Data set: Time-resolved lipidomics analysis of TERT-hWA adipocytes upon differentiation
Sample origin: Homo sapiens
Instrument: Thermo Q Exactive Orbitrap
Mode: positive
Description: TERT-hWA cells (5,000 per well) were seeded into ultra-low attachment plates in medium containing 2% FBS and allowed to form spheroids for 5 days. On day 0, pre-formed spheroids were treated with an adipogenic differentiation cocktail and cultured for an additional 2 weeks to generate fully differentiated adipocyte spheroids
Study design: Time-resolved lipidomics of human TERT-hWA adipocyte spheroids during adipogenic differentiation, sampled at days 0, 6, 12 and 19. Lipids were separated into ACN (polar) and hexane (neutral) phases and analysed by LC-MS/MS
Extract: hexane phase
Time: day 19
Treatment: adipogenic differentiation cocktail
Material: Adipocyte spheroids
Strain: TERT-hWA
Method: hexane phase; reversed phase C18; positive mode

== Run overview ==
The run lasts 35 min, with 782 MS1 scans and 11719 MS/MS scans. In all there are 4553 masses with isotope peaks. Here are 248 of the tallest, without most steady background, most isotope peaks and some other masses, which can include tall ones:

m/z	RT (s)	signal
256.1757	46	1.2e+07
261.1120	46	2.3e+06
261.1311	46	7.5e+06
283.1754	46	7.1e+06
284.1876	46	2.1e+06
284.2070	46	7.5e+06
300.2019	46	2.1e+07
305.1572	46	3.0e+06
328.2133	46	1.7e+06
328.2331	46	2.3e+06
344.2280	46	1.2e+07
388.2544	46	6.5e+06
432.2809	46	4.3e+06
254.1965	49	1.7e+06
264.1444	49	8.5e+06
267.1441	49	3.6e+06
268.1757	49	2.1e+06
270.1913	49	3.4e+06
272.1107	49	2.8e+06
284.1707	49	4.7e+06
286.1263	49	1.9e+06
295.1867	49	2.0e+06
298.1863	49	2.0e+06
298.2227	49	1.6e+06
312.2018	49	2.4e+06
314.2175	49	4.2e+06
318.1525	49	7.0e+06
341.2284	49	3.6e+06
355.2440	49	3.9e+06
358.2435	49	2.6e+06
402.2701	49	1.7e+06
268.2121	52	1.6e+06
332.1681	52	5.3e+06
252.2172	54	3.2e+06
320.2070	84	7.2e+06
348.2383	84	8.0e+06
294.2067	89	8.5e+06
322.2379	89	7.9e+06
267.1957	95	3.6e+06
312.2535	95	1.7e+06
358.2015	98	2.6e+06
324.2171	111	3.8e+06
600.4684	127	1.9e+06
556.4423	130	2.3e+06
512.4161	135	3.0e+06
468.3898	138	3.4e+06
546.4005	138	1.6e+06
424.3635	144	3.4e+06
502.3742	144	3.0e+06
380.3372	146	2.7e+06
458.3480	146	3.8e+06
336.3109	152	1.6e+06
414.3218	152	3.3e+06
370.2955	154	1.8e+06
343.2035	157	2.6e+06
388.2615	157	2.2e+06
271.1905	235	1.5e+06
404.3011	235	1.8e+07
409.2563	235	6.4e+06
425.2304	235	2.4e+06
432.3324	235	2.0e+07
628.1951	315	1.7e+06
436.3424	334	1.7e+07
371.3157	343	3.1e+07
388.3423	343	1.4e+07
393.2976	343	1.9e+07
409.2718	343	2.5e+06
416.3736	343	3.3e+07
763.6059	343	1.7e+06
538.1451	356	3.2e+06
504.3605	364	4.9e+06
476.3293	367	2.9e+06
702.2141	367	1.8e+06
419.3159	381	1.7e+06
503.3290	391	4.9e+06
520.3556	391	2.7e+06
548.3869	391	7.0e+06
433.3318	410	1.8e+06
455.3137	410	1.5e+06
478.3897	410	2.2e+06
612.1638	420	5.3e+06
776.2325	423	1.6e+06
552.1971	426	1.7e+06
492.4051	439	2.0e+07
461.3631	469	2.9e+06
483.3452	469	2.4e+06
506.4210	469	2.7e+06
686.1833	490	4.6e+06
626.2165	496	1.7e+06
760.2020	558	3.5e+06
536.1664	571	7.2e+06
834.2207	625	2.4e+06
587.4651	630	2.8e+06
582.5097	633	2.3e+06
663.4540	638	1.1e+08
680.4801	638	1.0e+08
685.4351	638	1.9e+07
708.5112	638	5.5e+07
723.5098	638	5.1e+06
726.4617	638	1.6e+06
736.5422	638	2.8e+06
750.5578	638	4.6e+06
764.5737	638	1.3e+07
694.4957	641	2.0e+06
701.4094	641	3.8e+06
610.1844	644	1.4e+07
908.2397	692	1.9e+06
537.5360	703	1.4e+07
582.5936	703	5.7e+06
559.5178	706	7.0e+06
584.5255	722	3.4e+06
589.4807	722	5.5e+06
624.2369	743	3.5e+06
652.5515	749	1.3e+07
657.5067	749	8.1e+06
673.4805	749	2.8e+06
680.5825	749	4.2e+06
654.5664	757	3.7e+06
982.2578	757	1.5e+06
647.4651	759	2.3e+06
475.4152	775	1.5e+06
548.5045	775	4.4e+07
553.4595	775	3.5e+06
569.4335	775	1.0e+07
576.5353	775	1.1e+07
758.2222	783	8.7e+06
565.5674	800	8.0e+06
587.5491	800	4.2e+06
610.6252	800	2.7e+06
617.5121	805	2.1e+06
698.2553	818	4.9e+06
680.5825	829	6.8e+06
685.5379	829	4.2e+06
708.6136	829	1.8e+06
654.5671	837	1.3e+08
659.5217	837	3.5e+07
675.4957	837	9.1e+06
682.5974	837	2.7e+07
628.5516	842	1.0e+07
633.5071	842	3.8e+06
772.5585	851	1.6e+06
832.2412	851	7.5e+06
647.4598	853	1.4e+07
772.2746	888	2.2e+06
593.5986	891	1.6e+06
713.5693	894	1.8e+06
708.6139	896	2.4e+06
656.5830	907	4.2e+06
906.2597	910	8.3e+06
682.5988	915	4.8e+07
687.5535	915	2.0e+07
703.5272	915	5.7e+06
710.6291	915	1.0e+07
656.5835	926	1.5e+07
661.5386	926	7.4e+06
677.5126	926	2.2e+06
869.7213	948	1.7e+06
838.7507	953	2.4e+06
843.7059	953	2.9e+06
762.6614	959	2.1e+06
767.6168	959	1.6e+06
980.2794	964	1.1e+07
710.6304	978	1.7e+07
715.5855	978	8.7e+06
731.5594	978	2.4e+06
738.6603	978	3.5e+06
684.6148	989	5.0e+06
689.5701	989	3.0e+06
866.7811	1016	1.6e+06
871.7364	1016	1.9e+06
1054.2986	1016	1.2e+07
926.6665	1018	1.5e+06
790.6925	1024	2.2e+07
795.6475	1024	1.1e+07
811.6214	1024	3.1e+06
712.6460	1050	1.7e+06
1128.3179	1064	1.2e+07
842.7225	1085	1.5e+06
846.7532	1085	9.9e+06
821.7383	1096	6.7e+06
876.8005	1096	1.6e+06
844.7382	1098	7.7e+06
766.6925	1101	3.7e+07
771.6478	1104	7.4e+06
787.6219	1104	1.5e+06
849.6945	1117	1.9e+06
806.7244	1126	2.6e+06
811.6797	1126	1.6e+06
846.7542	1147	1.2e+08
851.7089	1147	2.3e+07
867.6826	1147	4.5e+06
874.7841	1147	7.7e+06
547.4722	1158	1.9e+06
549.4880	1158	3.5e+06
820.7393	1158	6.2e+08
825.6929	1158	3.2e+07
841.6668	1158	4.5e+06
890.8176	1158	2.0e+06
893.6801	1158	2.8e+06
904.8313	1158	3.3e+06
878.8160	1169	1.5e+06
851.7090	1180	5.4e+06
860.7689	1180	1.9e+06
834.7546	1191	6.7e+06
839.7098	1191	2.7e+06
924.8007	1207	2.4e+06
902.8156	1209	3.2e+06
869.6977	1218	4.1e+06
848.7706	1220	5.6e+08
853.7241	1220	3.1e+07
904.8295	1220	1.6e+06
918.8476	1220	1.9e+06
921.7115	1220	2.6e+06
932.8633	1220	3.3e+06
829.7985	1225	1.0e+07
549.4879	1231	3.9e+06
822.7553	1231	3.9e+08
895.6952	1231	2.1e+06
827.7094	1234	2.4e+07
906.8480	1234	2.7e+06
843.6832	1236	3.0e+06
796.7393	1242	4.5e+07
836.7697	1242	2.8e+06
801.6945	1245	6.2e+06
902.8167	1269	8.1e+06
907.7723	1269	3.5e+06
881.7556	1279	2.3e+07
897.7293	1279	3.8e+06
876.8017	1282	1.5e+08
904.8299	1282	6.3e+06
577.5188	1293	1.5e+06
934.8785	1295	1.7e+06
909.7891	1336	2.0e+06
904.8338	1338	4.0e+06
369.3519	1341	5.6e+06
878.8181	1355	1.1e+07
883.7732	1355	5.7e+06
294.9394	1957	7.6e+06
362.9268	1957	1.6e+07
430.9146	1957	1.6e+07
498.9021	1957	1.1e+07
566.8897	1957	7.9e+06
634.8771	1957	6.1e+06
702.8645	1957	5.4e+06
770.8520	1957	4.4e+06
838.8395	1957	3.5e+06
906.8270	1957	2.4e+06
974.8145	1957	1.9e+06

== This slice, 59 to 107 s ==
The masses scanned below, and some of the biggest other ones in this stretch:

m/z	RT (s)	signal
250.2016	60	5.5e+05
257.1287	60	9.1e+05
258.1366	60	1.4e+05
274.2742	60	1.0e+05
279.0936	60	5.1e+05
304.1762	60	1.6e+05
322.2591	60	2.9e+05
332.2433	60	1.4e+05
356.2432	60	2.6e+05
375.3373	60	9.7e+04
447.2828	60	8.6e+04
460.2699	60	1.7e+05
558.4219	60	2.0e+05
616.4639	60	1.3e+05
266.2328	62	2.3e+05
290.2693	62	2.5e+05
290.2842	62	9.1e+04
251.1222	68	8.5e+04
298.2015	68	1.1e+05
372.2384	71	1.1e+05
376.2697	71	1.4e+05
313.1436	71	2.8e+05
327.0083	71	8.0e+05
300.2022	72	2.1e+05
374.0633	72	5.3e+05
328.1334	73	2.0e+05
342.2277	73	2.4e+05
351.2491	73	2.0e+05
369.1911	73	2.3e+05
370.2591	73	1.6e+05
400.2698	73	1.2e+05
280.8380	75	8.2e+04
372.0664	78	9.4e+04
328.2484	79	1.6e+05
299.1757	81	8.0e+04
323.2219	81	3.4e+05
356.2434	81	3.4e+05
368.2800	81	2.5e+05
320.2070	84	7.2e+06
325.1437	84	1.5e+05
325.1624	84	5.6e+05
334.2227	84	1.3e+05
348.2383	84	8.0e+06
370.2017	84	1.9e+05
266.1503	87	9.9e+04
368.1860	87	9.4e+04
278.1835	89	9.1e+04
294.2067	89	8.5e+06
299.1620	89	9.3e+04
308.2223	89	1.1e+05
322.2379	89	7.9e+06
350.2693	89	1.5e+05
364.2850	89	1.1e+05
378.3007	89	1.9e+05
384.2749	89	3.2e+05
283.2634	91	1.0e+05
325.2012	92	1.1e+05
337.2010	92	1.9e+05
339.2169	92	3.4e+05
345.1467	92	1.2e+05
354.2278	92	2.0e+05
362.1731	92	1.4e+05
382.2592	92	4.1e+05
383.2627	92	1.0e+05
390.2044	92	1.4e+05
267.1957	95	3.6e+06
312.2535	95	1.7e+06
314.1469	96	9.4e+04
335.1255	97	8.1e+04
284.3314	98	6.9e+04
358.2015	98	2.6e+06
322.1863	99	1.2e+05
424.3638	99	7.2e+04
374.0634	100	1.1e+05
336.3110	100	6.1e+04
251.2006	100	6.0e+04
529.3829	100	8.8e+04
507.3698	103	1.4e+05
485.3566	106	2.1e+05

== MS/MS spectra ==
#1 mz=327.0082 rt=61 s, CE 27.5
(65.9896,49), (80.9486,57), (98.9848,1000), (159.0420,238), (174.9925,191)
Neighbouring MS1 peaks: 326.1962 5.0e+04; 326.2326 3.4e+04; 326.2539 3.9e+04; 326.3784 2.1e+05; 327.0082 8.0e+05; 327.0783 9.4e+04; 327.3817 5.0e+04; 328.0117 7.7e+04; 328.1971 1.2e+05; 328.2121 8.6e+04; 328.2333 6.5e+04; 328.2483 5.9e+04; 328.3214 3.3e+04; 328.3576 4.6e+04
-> Best ion formula, uncertain: C9H19Cl3O4P+.

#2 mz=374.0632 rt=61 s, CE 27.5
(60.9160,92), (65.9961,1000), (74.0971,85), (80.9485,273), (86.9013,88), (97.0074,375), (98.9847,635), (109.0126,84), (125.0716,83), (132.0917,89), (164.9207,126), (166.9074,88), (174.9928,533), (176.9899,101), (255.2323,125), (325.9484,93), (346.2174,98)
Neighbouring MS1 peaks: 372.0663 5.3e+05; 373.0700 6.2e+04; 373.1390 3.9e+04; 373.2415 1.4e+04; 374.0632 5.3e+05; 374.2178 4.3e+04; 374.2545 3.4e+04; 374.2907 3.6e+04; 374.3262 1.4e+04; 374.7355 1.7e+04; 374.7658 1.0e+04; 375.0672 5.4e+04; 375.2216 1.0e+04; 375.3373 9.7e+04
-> Low-mass fragments fit 125.0716 C6H9N2O+, 74.0971 C4H12N+.

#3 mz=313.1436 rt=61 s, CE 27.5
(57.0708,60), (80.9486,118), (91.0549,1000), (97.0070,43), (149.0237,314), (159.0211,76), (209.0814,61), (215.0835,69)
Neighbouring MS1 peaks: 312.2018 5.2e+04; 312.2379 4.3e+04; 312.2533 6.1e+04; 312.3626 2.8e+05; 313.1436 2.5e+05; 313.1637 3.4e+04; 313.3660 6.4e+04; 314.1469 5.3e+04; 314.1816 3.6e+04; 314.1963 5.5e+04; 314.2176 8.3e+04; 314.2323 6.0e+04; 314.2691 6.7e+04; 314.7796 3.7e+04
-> Assigned ions: 209.0814 C11H13O4+, 149.0237 C8H5O3+, 91.0549 C7H7+, 57.0708 C4H9+. Likely Benzyl butyl phthalate, CCCCOC(=O)c1ccccc1C(=O)OCc1ccccc1 or a close isomer (C19H20O4, [M+H]+). Class: Benzene and substituted derivatives.

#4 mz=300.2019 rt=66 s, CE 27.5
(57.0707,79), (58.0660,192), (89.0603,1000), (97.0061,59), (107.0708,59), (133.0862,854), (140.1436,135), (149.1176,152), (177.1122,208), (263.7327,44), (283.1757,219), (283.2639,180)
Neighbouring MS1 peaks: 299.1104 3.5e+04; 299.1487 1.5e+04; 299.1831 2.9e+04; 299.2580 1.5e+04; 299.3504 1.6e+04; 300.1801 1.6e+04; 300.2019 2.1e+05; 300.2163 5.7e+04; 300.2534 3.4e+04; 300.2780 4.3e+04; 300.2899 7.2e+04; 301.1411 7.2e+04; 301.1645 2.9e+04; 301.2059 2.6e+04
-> Likely Hexaethylene glycol, OCCOCCOCCOCCOCCOCCO (C12H26O7, [M+NH4]+). Class: Organooxygen compounds. The spectrum may be mixed.
Candidates for C12H26O7 [M+NH4]+, with the chance of each: 86% Hexaethylene glycol, OCCOCCOCCOCCOCCOCCO; 14% none of these

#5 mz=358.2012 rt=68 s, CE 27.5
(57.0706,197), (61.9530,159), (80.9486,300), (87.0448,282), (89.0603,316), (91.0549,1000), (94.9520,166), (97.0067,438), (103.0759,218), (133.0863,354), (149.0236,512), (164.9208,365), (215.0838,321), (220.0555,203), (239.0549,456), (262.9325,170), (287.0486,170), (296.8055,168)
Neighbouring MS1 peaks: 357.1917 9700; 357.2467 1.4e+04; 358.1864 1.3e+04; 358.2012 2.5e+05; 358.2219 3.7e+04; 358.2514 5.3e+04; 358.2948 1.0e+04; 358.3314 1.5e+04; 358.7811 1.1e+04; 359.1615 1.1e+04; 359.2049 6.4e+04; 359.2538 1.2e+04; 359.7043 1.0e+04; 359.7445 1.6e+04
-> Best ion formula, uncertain: C21H28NO4+. A better scan would help confirm this.

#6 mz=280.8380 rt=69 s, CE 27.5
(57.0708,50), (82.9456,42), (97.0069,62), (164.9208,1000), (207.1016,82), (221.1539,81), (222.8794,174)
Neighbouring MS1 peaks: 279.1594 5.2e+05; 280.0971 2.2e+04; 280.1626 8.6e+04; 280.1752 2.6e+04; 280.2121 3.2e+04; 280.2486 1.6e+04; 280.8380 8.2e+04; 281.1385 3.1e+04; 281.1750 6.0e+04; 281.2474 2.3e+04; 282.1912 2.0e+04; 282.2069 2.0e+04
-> Likely inorganic or metal-containing ion. The spectrum may be mixed.

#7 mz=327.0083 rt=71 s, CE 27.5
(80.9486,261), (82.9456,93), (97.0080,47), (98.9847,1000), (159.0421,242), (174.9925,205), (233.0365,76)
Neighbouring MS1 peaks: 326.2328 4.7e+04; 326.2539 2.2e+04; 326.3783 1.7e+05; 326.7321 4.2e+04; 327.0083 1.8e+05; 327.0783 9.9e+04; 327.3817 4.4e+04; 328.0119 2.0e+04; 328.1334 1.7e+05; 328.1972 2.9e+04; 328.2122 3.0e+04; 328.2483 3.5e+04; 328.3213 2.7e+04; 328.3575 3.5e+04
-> Best ion formula, uncertain: C9H19Cl3O4P+. The spectrum may be mixed.

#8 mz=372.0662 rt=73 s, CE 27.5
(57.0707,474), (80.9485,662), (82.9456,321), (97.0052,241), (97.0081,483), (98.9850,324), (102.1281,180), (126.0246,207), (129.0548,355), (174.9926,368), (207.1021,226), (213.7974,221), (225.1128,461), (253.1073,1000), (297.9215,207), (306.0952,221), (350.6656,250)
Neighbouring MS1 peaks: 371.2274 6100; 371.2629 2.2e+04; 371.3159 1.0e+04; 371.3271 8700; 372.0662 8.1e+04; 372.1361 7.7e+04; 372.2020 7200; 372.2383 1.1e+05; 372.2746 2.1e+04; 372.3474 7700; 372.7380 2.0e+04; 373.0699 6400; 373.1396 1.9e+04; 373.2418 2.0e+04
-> Low-mass fragments fit 129.0548 C6H9O3+, 102.1281 C6H16N+, 57.0707 C4H9+. The spectrum may be mixed.

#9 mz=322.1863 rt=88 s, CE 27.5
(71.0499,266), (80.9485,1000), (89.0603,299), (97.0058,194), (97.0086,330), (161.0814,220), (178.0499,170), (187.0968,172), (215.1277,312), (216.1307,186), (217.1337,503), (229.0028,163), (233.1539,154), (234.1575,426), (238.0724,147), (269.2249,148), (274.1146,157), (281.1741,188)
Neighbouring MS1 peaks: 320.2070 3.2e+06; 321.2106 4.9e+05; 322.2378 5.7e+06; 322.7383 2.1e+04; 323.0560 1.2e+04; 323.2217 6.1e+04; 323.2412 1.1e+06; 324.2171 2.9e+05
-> Low-mass fragments fit 161.0814 C7H13O4+, 89.0603 C4H9O2+, 71.0499 C4H7O+. The spectrum may be mixed.

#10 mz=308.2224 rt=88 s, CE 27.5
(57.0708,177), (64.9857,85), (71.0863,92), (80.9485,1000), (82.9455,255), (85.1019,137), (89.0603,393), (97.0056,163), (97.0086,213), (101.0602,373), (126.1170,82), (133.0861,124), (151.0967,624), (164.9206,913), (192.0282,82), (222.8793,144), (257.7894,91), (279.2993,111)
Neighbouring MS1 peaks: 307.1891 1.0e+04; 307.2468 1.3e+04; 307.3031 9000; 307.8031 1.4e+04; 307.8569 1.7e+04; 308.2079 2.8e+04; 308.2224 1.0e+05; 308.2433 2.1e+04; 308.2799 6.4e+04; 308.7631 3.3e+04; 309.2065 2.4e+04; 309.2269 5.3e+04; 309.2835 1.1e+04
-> Low-mass fragments fit 133.0861 C6H13O3+, 101.0602 C5H9O2+, 89.0603 C4H9O2+, 85.1019 C6H13+, 71.0863 C5H11+. The spectrum may be mixed.

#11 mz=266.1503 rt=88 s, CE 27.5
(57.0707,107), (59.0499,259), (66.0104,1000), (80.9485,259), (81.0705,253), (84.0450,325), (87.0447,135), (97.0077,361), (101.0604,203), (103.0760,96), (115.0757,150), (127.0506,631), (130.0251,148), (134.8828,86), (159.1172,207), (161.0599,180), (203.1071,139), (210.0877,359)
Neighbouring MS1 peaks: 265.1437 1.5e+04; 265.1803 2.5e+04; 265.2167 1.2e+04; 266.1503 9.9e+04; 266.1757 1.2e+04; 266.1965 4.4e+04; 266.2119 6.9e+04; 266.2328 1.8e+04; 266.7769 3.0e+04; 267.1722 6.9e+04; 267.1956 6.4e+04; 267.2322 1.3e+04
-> Mass differences fit C4H8 to 210.0877. Low-mass fragments fit 159.1172 C12H15+, 127.0506 C5H7N2O2+, 84.0450 C4H6NO+, 81.0705 C6H9+, 59.0499 C3H7O+. The spectrum may be mixed.

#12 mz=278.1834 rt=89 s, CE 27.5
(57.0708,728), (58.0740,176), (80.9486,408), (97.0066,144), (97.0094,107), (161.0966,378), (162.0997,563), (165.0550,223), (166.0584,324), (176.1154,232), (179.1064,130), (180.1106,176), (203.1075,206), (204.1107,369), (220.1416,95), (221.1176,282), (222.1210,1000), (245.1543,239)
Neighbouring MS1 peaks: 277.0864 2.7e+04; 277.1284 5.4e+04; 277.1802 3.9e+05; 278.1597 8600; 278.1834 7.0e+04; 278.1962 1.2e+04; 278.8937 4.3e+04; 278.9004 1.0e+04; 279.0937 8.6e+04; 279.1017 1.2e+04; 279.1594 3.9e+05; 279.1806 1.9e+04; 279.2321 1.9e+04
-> Ion formula C17H25O3+; adduct and structure open. What was isolated is the M+1 isotope of that ion.

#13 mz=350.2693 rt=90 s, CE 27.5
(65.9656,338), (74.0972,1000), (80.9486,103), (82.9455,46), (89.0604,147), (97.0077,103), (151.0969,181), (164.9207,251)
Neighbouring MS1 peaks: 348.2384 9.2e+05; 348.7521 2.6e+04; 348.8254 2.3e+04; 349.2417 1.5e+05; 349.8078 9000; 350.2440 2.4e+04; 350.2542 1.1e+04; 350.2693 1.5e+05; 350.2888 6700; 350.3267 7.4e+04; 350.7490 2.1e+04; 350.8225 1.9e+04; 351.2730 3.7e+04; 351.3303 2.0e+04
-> Best ion formula, uncertain: C21H36NO3+.

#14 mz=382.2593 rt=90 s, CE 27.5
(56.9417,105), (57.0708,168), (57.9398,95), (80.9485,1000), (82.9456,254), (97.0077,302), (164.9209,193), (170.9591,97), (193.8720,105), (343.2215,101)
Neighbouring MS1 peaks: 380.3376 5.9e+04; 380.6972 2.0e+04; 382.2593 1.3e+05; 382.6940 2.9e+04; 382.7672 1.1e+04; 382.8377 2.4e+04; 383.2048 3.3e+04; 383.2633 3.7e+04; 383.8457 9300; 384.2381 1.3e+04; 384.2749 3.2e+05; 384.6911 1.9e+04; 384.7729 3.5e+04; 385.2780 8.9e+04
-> Best ion formula, uncertain: C21H36NO5+. A better scan would help confirm this. Much of the strong signal is not assigned to this ion.

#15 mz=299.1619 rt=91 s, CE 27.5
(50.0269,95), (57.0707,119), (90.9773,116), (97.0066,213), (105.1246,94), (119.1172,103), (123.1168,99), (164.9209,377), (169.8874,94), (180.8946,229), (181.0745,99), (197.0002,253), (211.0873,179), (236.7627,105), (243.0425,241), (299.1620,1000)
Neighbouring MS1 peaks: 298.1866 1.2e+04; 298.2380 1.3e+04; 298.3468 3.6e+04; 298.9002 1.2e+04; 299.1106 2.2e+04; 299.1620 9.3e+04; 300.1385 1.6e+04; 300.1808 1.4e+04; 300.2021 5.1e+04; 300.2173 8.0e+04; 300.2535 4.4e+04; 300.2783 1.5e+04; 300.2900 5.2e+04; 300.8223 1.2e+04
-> Ion formula C17H24NaO3+; adduct and structure open. Another ion of the same compound would help confirm this. Much of the strong signal is not assigned to this ion.

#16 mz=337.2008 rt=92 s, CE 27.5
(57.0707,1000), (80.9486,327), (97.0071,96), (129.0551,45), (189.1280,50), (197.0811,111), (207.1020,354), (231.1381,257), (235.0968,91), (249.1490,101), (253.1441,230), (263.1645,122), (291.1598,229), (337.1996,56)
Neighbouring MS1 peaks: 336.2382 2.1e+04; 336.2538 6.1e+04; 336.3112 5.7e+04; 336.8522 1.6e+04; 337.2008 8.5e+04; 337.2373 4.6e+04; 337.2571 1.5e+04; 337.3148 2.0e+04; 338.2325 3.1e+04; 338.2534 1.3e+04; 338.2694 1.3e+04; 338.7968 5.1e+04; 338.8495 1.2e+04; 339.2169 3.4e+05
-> Assigned product ions: 231.1381 C15H19O2+, 207.1020 C12H15O3+, 57.0707 C4H9+. Best ion formula, uncertain: C19H29O5+. The spectrum may be mixed.

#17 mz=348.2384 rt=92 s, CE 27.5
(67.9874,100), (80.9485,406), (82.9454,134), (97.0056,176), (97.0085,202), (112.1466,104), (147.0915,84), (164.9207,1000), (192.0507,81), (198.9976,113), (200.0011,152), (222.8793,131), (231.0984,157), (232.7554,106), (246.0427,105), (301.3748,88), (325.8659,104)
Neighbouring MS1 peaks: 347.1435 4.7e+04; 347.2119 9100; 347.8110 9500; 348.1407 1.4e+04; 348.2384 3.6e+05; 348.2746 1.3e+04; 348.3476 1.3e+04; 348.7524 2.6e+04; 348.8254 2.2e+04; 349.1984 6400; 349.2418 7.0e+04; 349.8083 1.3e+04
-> Best ion formula, uncertain: C17H34NO6+. The call may need more than this one scan. Much of the strong signal is not assigned to this ion.

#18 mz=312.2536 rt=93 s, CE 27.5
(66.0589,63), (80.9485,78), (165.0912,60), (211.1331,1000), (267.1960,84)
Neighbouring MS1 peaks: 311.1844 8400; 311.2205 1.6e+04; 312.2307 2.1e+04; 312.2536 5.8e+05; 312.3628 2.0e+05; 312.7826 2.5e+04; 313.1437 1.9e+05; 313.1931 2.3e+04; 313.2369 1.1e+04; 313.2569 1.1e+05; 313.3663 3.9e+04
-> Likely formula C18H30O3 ([M+NH4]+, ion C18H34NO3+).

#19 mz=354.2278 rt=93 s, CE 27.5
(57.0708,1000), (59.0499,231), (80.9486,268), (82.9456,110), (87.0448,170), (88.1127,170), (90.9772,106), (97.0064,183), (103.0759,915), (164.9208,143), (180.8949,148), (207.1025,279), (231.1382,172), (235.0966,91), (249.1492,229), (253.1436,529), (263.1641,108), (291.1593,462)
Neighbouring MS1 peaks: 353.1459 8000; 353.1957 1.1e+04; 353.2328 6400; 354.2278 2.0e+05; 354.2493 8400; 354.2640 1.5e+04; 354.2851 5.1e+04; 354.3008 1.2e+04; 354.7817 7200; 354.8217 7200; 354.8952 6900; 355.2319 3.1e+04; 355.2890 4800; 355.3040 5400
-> Fragments: 291.1593 C17H23O4+, 253.1436 C14H21O4+, 103.0759 C5H11O2+, 57.0708 C4H9+. Best ion formula, uncertain: C19H32NO5+.

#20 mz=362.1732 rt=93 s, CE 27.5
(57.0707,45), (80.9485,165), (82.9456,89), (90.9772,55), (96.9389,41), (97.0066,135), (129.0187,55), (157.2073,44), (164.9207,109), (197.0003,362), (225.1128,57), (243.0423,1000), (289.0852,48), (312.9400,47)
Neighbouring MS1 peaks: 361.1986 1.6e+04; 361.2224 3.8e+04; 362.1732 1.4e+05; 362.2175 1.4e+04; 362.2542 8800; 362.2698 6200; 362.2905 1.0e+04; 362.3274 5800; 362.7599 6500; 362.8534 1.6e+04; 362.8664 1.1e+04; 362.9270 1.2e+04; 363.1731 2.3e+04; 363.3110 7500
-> Best ion formula, uncertain: C18H29KNO4+. Another ion of the same compound would help confirm this. Much of the strong signal is not assigned to this ion.

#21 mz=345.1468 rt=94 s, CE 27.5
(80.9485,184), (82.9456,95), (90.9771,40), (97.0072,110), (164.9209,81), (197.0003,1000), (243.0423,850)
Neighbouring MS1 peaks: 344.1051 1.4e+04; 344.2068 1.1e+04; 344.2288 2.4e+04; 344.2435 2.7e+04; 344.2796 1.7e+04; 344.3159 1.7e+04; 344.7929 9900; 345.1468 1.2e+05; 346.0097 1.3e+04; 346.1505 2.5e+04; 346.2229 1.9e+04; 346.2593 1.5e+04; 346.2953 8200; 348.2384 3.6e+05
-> Ion formula C18H26KO4+; adduct and structure open. Another ion of the same compound would help confirm this. Much of the strong signal is not assigned to this ion.

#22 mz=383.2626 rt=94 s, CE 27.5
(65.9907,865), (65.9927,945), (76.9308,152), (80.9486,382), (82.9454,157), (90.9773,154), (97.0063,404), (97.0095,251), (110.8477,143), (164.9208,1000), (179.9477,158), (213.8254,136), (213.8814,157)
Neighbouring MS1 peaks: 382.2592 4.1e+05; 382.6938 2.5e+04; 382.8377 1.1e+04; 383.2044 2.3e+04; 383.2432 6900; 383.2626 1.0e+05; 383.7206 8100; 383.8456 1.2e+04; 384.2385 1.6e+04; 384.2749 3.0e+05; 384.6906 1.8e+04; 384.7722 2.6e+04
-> Best ion formula, uncertain: C21H36NO5+. What was isolated is the M+1 isotope of that ion.

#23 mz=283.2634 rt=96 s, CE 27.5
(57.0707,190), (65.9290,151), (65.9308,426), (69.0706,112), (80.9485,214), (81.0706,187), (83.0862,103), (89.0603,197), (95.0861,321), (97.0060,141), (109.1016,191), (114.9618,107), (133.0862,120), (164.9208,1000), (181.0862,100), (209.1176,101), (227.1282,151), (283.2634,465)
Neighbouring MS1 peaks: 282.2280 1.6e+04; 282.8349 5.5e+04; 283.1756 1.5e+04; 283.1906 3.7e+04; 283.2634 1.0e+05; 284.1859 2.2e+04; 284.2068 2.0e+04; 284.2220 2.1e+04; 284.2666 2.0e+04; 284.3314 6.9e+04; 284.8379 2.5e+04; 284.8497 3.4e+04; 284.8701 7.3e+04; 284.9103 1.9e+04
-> Likely formula C18H34O2 ([M+H]+, ion C18H35O2+). Much of the strong signal is not assigned to this ion. The spectrum may be mixed.

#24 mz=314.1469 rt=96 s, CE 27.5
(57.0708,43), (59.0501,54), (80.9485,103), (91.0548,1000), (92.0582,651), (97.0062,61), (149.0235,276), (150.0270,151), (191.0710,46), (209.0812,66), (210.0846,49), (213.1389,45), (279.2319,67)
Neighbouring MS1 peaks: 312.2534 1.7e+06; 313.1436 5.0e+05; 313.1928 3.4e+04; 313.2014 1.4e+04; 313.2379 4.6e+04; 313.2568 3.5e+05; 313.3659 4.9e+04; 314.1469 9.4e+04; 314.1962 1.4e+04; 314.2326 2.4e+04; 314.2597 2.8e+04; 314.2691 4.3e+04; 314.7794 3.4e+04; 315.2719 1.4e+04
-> Likely Benzyl butyl phthalate, CCCCOC(=O)c1ccccc1C(=O)OCc1ccccc1 or a close isomer (C19H20O4, [M+H]+). Class: Benzene and substituted derivatives. What was isolated is the M+1 isotope of that ion. The spectrum may be mixed.

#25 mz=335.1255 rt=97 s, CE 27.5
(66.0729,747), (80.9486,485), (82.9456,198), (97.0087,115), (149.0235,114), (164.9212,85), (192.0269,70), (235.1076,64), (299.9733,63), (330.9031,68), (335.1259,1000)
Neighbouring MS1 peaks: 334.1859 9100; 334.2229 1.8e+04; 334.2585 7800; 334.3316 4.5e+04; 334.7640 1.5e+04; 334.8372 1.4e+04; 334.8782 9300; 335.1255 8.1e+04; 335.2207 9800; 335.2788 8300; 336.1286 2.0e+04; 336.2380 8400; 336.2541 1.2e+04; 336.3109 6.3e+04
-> Best ion formula, uncertain: C19H20NaO4+. Another ion of the same compound would help confirm this. Much of the strong signal is not assigned to this ion.

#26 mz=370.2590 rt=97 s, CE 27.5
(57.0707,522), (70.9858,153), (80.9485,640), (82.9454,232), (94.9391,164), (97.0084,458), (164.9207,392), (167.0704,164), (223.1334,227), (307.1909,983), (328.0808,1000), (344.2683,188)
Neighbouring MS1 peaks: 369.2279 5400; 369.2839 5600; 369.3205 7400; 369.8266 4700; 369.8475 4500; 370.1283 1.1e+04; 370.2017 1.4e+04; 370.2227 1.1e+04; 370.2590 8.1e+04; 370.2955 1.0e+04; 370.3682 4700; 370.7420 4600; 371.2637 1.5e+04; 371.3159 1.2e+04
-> Fragment formulas: 307.1909 C18H27O4+, 57.0707 C4H9+. Best ion formula, uncertain: C20H36NO5+. Much of the strong signal is not assigned to this ion.

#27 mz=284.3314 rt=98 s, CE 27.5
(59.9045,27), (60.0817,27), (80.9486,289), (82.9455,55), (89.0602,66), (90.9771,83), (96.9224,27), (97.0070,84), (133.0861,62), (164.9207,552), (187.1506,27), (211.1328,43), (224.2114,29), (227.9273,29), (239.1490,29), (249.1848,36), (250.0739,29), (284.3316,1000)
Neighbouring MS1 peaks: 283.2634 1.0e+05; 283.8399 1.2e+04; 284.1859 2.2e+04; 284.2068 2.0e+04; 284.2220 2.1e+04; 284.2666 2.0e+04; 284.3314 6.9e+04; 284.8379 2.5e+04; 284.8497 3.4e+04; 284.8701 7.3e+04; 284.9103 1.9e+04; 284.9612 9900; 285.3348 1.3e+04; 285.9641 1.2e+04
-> Unknown. The spectrum may be mixed.

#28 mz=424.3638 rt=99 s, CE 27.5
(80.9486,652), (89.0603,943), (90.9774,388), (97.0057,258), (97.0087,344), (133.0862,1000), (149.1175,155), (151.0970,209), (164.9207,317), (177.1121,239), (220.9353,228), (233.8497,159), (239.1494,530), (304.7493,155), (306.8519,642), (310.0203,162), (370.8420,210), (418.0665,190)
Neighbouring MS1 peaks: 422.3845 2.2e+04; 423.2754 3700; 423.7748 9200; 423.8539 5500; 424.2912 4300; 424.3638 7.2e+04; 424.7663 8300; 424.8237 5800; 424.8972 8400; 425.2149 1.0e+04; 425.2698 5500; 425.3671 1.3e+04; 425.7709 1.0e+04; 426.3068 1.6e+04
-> Fragment formulas: 239.1494 C10H23O6+, 151.0970 C6H15O4+, 149.1175 C7H17O3+. Likely Laureth-5, CCCCCCCCCCCCOCCOCCOCCOCCOCCO or a close isomer (C22H46O6, [M+NH4]+). Much of the strong signal is not assigned to this ion.

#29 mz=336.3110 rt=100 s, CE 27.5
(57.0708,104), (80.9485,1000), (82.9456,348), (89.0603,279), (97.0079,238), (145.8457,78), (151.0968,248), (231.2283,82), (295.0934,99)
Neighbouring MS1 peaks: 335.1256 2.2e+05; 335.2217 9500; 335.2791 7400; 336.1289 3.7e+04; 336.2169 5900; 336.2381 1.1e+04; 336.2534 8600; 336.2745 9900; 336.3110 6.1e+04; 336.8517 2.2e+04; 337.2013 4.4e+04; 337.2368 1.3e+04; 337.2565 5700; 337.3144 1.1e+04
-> Fragments: 151.0968 C6H15O4+, 57.0708 C4H9+. Ion formula C18H42NO4+; adduct and structure open. Much of the strong signal is not assigned to this ion. The spectrum may be mixed.

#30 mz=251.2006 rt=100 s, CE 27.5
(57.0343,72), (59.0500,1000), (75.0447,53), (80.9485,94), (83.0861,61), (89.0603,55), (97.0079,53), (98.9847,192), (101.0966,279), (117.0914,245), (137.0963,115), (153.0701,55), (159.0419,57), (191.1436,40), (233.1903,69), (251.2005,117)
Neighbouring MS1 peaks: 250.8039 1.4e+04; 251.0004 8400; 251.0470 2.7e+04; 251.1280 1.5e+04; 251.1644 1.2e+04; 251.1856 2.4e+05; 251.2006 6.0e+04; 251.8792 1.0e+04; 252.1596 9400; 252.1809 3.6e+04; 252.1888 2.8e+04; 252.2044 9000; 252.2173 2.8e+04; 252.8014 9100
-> Likely formula C16H26O2 ([M+H]+, ion C16H27O2+). The spectrum may be mixed.
Candidates for C16H26O2 [M+H]+, with the chance of each: 6% Sclareolide, CC1(C)CCCC2(C)C1CCC1(C)OC(=O)CC12; 4% CC1(C)OC2(O)C3CCCCC3C3CCC1C32C; 90% none of these

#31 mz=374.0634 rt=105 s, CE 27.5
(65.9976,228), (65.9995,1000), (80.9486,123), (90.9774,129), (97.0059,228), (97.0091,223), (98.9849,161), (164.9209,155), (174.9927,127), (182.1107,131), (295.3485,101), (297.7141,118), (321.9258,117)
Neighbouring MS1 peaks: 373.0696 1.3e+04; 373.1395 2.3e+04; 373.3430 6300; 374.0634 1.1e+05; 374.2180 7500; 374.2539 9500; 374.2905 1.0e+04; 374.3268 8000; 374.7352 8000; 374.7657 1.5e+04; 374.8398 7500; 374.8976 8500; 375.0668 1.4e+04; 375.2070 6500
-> Likely inorganic or metal-containing ion. A better scan would help confirm this.

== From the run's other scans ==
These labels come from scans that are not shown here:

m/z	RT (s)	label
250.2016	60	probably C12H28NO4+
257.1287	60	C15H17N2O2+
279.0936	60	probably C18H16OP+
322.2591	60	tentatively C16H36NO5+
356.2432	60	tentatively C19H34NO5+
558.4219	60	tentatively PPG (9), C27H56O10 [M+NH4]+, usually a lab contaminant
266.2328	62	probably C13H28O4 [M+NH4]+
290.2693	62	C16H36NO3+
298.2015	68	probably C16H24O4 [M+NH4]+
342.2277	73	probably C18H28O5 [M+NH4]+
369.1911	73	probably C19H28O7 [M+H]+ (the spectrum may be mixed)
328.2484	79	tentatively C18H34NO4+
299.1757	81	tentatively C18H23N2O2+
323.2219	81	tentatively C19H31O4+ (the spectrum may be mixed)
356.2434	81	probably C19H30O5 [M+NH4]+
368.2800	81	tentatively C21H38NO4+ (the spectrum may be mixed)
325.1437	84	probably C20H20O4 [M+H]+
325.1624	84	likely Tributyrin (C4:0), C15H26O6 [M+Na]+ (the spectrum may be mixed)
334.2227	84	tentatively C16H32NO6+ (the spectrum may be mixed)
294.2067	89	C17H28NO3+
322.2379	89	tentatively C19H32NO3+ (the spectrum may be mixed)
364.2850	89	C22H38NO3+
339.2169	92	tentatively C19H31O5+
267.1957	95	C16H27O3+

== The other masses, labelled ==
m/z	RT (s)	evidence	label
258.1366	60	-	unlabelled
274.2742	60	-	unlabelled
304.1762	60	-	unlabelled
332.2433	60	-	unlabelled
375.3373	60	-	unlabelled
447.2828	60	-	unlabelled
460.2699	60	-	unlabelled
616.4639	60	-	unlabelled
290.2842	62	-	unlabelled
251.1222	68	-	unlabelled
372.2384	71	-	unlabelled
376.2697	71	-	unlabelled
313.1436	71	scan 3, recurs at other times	likely Benzyl butyl phthalate or an isomer, C19H20O4 [M+H]+, usually a lab contaminant (perhaps background, or a peak's tail)
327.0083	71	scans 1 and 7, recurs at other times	tentatively C9H19Cl3O4P+ (perhaps background, or a peak's tail)
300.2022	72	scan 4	likely Hexaethylene glycol, C12H26O7 [M+NH4]+ (the spectrum may be mixed), usually a lab contaminant
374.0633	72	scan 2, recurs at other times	unlabelled (perhaps background, or a peak's tail)
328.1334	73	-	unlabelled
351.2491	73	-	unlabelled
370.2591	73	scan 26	tentatively C20H36NO5+ (the spectrum may be mixed)
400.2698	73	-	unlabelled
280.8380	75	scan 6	probably an inorganic or metal-containing ion
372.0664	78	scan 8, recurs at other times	unlabelled (perhaps background, or a peak's tail)
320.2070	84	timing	probably [M+NH4]+ of the molecule that gives 325.1624 (likely Tributyrin (C4:0))
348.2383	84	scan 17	tentatively C17H34NO6+ (the spectrum may be mixed)
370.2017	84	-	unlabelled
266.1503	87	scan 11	unlabelled
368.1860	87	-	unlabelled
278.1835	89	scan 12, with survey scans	probably an isotope peak of 277.1801
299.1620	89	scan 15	probably C17H24NaO3+ (the spectrum may be mixed)
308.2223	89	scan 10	unlabelled
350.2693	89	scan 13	tentatively C21H36NO3+
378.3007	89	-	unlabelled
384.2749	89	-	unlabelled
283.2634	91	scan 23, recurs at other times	probably C18H34O2 [M+H]+ (the spectrum may be mixed) (perhaps background, or a peak's tail)
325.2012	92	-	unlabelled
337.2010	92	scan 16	tentatively C19H29O5+ (the spectrum may be mixed)
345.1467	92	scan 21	probably C18H26KO4+ (the spectrum may be mixed)
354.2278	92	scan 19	tentatively C19H32NO5+
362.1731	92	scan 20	tentatively C18H29KNO4+ (the spectrum may be mixed)
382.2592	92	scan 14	tentatively C21H36NO5+ (the spectrum may be mixed)
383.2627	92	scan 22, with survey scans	probably an isotope peak of 382.2592
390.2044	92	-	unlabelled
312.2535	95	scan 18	probably C18H30O3 [M+NH4]+
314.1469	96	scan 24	perhaps an isotope peak of C19H21O4+
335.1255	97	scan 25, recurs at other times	tentatively C19H20NaO4+ (the spectrum may be mixed) (perhaps background, or a peak's tail)
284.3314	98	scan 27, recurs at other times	unlabelled (perhaps background, or a peak's tail)
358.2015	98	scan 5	tentatively C21H28NO4+
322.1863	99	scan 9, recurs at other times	unlabelled (perhaps background, or a peak's tail)
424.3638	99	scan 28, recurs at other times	likely Laureth-5 or an isomer, C22H46O6 [M+NH4]+ (the spectrum may be mixed), usually a lab contaminant (perhaps background, or a peak's tail)
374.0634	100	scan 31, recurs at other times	probably an inorganic or metal-containing ion (perhaps background, or a peak's tail)
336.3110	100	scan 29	probably C18H42NO4+ (the spectrum may be mixed)
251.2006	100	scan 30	probably C16H26O2 [M+H]+ (the spectrum may be mixed)
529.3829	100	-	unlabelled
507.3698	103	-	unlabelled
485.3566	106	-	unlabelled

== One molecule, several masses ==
- At 84 s, 2 masses probably come from one molecule, likely Tributyrin (C4:0) (C15H26O6): 325.1624 [M+Na]+ and 320.2070 [M+NH4]+.